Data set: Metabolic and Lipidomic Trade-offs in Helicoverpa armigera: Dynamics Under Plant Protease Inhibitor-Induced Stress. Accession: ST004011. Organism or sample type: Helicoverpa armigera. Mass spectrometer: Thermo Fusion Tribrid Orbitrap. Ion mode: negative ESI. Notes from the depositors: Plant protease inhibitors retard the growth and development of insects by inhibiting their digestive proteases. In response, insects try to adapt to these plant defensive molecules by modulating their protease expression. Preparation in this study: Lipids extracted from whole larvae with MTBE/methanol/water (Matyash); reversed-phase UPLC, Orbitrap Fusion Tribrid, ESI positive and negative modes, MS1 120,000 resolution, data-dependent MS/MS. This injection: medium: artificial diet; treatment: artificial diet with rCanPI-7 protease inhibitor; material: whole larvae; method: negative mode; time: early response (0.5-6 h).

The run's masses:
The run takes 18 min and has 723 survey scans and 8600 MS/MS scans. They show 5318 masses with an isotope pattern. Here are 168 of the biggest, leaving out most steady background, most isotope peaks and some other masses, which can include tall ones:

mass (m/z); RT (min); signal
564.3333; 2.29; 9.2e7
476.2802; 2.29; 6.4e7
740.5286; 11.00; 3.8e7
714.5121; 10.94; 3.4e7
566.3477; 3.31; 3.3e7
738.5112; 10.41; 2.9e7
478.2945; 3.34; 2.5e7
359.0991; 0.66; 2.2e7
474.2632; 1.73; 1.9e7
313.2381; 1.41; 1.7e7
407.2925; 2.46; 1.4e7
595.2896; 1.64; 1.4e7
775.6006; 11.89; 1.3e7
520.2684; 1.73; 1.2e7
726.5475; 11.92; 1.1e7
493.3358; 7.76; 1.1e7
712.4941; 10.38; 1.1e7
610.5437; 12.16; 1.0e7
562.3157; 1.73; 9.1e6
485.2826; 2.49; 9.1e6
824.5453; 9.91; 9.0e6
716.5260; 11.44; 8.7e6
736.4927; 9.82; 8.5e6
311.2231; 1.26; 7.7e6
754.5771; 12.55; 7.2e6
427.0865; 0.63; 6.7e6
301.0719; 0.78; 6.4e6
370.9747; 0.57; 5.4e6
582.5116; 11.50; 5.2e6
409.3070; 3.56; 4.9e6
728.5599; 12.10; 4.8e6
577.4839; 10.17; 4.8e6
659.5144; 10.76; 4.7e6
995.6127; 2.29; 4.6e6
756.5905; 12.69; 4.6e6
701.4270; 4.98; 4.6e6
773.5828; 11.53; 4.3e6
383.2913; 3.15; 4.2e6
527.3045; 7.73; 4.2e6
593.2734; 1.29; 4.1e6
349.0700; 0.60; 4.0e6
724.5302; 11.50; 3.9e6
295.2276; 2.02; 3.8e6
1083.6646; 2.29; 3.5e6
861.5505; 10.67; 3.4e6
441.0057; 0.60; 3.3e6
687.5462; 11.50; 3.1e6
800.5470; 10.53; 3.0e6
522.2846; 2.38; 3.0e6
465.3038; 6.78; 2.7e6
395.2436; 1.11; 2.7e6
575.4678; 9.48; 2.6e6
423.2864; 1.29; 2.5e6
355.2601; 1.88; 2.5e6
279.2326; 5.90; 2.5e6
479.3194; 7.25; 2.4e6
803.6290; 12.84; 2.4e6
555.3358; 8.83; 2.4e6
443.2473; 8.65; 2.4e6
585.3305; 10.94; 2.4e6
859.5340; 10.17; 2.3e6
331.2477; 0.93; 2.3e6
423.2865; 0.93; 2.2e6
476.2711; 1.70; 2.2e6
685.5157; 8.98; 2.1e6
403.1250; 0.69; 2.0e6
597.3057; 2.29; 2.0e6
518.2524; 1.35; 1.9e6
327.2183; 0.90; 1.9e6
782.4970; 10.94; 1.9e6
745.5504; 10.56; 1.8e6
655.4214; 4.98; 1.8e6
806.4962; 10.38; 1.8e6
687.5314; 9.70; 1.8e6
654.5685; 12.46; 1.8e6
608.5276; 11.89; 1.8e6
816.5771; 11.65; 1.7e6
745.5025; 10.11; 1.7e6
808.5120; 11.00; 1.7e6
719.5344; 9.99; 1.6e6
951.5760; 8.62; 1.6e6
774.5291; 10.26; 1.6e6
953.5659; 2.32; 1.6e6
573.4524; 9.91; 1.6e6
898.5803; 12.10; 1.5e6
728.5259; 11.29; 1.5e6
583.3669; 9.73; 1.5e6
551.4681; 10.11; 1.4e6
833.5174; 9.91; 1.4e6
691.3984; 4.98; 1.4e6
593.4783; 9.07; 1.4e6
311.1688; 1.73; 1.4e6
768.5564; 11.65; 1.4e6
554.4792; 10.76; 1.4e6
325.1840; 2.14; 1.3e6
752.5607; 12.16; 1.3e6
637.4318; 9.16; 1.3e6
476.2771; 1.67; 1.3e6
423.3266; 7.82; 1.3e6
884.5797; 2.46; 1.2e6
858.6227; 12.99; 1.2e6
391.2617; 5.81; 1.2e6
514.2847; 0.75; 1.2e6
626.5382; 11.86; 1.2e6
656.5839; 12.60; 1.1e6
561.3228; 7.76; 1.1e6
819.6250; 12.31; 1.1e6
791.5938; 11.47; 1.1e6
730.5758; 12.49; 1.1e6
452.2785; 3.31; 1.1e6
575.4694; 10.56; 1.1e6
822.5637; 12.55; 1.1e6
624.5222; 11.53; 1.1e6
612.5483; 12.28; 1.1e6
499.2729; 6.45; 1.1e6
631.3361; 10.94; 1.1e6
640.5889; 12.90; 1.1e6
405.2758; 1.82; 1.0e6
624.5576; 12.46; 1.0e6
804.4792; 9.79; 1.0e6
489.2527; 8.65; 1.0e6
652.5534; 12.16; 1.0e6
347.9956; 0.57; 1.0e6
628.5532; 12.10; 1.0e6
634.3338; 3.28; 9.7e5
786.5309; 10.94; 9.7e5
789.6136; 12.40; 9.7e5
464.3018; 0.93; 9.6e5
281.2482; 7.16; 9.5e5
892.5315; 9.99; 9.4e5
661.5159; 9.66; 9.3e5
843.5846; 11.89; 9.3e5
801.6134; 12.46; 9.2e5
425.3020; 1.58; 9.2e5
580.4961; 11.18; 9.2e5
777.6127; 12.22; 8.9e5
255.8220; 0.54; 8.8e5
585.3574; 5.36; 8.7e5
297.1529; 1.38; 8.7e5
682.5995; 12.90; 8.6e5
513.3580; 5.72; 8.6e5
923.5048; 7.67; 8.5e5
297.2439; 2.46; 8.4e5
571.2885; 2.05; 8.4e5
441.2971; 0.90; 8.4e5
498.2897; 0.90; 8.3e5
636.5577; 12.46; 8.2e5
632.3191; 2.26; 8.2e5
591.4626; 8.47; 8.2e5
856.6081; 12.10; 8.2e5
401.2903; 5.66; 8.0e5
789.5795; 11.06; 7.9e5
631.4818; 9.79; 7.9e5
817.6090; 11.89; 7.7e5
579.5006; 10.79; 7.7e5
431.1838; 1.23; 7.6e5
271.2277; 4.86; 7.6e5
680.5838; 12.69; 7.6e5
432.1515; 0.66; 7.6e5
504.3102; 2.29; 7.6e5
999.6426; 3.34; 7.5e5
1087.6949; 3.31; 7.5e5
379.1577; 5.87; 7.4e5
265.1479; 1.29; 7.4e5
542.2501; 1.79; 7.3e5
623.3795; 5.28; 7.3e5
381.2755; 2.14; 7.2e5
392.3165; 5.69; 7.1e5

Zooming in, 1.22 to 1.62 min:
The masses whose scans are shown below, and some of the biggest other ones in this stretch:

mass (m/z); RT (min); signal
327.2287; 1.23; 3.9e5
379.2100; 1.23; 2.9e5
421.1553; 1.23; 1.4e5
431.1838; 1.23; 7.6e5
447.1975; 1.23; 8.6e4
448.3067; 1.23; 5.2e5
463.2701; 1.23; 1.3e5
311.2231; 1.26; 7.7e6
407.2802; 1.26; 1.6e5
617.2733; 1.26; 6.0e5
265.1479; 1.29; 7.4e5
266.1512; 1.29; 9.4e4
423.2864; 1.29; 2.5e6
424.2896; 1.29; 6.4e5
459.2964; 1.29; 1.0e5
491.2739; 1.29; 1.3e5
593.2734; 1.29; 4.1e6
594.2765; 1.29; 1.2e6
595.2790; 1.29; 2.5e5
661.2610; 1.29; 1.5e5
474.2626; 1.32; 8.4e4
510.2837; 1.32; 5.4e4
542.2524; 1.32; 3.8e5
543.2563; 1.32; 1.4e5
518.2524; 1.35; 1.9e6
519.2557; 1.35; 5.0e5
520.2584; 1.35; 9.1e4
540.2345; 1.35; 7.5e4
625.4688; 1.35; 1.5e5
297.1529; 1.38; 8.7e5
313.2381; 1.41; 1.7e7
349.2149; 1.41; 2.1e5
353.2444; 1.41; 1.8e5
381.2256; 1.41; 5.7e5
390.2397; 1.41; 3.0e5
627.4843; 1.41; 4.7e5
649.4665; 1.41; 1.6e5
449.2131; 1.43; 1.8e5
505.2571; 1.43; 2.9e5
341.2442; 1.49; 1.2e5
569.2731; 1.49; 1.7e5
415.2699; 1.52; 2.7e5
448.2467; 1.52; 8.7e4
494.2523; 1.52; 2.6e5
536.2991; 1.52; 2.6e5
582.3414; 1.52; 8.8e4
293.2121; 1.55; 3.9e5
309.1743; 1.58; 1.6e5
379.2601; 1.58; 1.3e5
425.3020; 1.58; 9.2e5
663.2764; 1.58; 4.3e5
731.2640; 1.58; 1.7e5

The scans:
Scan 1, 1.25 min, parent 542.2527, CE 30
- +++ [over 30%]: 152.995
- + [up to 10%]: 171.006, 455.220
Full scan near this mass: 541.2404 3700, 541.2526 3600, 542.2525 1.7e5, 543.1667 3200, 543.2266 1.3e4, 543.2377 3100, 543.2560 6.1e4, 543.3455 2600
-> A weak lead: LPS 20:5, C26H42NO9P, [M-H]-.

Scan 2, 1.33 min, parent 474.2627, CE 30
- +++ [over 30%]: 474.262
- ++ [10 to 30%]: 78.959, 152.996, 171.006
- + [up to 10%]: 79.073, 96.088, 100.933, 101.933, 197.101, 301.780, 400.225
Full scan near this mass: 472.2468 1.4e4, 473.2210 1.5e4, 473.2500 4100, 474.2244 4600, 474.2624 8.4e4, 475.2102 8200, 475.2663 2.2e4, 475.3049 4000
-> Tentative composition C23H41NO7P-. Likely class: Glycerophospholipids.

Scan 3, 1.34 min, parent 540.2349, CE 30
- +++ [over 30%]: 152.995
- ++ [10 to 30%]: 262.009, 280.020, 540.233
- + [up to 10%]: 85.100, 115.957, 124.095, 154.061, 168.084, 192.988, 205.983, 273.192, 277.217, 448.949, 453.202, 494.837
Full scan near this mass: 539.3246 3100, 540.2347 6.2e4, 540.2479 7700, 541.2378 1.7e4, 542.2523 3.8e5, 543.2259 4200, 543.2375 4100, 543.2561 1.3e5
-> A weak lead: LPE 18:4, C23H40NO7P, [M-H+HCOONa]-. Another ion of the same compound would help confirm this.

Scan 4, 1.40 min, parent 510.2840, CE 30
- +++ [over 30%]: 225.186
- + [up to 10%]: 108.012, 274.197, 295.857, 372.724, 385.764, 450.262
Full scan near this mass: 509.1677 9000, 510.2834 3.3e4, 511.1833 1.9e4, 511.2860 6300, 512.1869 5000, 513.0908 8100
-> Assigned ions: 450.262 C21H41NO7P-, 225.186 C14H25O2-. lysophosphatidylcholine; LPC 14:1; C22H44NO7P; [M+HCOO]-.

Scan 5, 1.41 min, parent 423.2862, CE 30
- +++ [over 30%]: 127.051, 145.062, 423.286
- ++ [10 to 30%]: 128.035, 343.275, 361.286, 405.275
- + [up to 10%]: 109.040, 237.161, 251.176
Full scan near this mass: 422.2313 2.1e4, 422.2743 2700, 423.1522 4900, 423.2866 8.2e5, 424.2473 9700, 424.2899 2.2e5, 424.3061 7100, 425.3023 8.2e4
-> Fragments: 405.275 C23H37N2O4-, 361.286 C22H37N2O2-, 343.275 C22H35N2O-, 145.062 C5H9N2O3-, 128.035 C5H6NO3-, 127.051 C5H7N2O2-. Ion formula C23H39N2O5-; adduct and structure open. Likely class: Carboxylic acids and derivatives.

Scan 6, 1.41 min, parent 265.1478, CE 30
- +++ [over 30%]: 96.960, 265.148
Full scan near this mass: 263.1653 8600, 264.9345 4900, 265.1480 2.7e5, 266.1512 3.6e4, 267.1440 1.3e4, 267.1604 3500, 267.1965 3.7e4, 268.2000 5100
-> Likely formula C12H26O4S ([M-H]-, ion C12H25O4S-). Likely class: Organic sulfuric acids and derivatives.

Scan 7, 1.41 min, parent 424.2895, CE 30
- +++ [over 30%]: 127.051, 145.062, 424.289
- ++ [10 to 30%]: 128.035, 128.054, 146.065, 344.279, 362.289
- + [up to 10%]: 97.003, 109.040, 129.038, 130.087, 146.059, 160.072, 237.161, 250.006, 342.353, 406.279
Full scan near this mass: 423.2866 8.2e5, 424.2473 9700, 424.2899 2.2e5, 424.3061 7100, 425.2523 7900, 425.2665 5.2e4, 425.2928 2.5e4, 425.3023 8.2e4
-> Likely formula C23H40N2O5 ([M-H]-, ion C23H39N2O5-). Likely class: Carboxylic acids and derivatives. The selected precursor is its M+1 isotope peak.

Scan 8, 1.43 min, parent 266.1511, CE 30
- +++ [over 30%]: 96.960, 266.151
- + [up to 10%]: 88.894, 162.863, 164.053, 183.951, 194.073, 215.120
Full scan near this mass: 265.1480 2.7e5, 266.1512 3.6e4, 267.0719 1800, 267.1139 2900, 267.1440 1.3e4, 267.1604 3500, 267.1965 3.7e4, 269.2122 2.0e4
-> Likely formula C12H26O4S ([M-H]-, ion C12H25O4S-). Likely class: Organic sulfuric acids and derivatives. The selected precursor is its M+1 isotope peak.

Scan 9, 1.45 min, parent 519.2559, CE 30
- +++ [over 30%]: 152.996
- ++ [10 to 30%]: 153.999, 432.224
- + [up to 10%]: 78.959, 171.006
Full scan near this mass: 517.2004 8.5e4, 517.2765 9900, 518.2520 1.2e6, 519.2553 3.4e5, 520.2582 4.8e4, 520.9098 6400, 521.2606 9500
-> Likely the lipid LPS 18:3 (C24H42NO9P, [M-H]-). The selected precursor is its M+1 isotope peak.

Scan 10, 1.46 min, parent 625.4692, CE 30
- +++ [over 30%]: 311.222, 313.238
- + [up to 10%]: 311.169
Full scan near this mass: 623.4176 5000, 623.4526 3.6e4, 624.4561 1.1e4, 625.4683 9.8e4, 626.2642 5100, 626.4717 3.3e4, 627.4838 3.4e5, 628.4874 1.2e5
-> Ranked ion formulas (unconfirmed): C37H61N4O4-, score 0.17.

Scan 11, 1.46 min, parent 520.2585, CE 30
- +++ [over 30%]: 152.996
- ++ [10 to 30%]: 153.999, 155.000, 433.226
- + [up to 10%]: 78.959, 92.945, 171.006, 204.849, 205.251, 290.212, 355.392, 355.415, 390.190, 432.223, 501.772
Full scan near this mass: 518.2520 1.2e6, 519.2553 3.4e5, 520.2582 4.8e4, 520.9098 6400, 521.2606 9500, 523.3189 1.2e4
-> A weak lead: LPS 18:3, C24H42NO9P, [M-H]-. The selected precursor is its M+2 isotope peak.

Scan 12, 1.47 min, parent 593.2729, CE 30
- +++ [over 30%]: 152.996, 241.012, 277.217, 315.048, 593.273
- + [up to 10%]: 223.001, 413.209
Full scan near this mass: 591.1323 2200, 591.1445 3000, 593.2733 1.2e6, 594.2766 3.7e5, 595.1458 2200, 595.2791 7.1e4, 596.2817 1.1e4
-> lysophosphatidylinositol; LPI 18:3; C27H47O12P; [M-H]-.

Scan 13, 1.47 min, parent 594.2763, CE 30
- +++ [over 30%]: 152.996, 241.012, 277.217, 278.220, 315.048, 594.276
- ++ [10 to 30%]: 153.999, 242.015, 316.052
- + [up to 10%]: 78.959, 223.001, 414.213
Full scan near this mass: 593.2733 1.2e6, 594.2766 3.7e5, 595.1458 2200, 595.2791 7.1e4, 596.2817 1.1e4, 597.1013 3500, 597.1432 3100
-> Ion formula C27H46O12P-; adduct and structure open. Likely class: Glycerophospholipids. The selected precursor is its M+1 isotope peak.

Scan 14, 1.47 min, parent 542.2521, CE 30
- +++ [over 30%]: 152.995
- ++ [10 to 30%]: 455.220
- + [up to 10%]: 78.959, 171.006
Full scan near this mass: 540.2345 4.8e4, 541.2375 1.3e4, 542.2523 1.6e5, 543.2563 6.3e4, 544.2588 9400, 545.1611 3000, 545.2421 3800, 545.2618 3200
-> A weak lead: LPS 20:5, C26H42NO9P, [M-H]-.

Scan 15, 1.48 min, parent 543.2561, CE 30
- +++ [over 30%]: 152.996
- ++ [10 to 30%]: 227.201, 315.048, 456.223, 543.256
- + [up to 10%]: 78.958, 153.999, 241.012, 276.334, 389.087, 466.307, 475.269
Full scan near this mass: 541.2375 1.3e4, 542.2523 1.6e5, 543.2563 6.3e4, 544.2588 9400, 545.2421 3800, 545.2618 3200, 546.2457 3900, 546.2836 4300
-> Likely the lipid LPS 20:5 (C26H42NO9P, [M-H]-). The selected precursor is its M+1 isotope peak.

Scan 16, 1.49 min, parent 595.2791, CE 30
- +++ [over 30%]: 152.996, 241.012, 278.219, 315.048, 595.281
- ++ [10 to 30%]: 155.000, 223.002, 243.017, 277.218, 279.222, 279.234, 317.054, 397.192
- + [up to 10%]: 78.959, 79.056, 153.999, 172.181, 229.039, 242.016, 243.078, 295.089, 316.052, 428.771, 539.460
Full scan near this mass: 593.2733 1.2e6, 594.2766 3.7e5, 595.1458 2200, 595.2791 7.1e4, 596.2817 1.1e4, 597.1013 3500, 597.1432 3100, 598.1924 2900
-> Tentative composition C27H46O12P-. The selected precursor is its M+2 isotope peak.

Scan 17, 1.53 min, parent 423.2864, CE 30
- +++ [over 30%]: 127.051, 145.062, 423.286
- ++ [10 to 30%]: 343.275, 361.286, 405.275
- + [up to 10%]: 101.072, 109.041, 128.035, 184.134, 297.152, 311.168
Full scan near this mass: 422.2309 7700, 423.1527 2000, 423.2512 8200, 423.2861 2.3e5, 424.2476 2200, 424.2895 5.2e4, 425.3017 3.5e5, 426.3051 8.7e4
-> Likely formula C23H40N2O5 ([M-H]-, ion C23H39N2O5-). Likely class: Carboxylic acids and derivatives.

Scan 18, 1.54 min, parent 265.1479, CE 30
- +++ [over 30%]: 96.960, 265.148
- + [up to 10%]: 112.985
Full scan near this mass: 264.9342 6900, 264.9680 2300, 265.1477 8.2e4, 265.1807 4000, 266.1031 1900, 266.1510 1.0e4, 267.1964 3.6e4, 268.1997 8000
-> Tentatively Dodecyl sulfate, CCCCCCCCCCCCOS(=O)(=O)O or a related isomer (C12H26O4S, [M-H]-). Likely class: Organic sulfuric acids and derivatives.

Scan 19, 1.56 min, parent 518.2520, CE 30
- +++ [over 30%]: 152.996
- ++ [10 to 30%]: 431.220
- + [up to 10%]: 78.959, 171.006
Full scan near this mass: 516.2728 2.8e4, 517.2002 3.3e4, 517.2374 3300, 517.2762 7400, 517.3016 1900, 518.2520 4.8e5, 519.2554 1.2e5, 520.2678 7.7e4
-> This mass peaks at the same time as that of scan 3, and together they fit one molecule, C23H40NO7P, as [M-H+HCOONa]- there and [M+HCOO]- here. Going by this scan only: Lipid LPS 18:3 (C24H42NO9P, [M-H]-); chains and positions are not fixed.

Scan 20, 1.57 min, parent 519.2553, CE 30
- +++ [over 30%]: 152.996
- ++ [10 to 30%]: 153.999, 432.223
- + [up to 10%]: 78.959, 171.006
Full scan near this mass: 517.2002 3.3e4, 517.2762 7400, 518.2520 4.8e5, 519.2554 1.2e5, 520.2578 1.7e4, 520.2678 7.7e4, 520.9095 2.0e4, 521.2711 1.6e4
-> Likely the lipid LPS 18:3 (C24H42NO9P, [M-H]-). The selected precursor is its M+1 isotope peak.

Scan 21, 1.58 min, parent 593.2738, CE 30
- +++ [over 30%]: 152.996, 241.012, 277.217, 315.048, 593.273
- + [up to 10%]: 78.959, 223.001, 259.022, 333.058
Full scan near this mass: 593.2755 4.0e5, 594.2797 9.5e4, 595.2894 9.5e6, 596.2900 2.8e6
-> Assigned ions: 277.217 C18H29O2-, 241.012 C6H10O8P-, 152.996 C3H6O5P-. LPI 18:3, C27H47O12P, [M-H]-; lysophosphatidylinositol by its class-specific fragments.

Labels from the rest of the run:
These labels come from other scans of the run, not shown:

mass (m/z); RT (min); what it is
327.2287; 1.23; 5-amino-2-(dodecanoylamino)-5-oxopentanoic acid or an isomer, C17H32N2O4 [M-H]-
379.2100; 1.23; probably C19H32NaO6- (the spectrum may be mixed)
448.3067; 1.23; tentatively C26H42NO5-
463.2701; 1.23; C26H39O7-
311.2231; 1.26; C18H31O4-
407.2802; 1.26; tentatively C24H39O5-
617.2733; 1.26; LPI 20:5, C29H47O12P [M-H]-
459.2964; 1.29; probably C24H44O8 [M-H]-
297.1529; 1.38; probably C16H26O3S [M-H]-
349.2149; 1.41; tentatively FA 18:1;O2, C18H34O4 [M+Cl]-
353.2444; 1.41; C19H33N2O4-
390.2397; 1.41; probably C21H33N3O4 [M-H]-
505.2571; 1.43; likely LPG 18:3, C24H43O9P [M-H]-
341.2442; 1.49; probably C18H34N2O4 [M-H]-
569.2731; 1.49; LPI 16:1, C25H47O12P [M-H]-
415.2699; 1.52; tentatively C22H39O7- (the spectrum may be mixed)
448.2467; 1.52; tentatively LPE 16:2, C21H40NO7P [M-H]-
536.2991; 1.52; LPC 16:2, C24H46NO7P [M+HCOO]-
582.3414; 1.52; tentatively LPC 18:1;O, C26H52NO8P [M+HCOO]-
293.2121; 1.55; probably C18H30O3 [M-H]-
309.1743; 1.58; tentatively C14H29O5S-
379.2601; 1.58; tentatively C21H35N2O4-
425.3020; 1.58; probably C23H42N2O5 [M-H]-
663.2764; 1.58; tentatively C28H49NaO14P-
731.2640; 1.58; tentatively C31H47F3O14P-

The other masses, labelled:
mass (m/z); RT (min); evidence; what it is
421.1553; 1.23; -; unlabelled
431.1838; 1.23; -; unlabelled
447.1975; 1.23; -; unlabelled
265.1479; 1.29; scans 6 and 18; tentatively Dodecyl sulfate or an isomer, C12H26O4S [M-H]-, usually a lab contaminant
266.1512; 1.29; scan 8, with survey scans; probably an isotope peak of 265.1479
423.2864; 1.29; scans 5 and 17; probably C23H40N2O5 [M-H]-
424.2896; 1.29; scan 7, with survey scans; probably an isotope peak of 423.2864
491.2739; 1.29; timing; probably [M-H+HCOONa]- of the molecule that gives 423.2864 (C23H40N2O5)
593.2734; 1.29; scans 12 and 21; LPI 18:3, C27H47O12P [M-H]-
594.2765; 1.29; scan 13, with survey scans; probably an isotope peak of 593.2734
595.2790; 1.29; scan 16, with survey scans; probably an isotope peak of 593.2734
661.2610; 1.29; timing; probably [M-H+HCOONa]- of the molecule that gives 593.2734 (LPI 18:3)
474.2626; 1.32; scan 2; tentatively C23H41NO7P-
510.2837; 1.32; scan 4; LPC 14:1, C22H44NO7P [M+HCOO]-
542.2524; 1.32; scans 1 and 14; tentatively LPS 20:5, C26H42NO9P [M-H]-
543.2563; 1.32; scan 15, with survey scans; probably an isotope peak of 542.2524
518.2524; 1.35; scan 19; LPS 18:3, C24H42NO9P [M-H]-
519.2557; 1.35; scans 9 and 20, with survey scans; probably an isotope peak of 518.2524
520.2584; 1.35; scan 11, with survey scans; probably an isotope peak of 518.2524
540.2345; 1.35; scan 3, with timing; tentatively LPE 18:4, C23H40NO7P [M-H+HCOONa]-, though it may just be [M+Na-2H]- of the molecule that gives 518.2524 (LPS 18:3)
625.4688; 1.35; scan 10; unlabelled
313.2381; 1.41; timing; probably [M-H]- of the molecule that gives 349.2149 (tentatively FA 18:1;O2)
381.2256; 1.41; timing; probably [M-H+HCOONa]- of the molecule that gives 349.2149 (tentatively FA 18:1;O2)
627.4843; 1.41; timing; probably [2M-H]- of the molecule that gives 349.2149 (tentatively FA 18:1;O2)
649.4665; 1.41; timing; probably [2M+Na-2H]- of the molecule that gives 349.2149 (tentatively FA 18:1;O2)
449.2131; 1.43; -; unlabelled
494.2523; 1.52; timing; probably [M+HCOO]- of the molecule that gives 448.2467 (tentatively LPE 16:2)

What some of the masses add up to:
- At 1.29 min, 2 masses probably come from one molecule, LPI 18:3 (C27H47O12P): 593.2734 [M-H]- and 661.2610 [M-H+HCOONa]-.
- At 1.29 min, 2 masses probably come from one molecule, C23H40N2O5: 423.2864 [M-H]- and 491.2739 [M-H+HCOONa]-.
- At 1.41 min, 5 masses probably come from one molecule, tentatively FA 18:1;O2 (C18H34O4): 349.2149 [M+Cl]-, 313.2381 [M-H]-, 381.2256 [M-H+HCOONa]-, 627.4843 [2M-H]- and 649.4665 [2M+Na-2H]-.
- At 1.52 min, 2 masses probably come from one molecule, tentatively LPE 16:2 (C21H40NO7P): 448.2467 [M-H]- and 494.2523 [M+HCOO]-.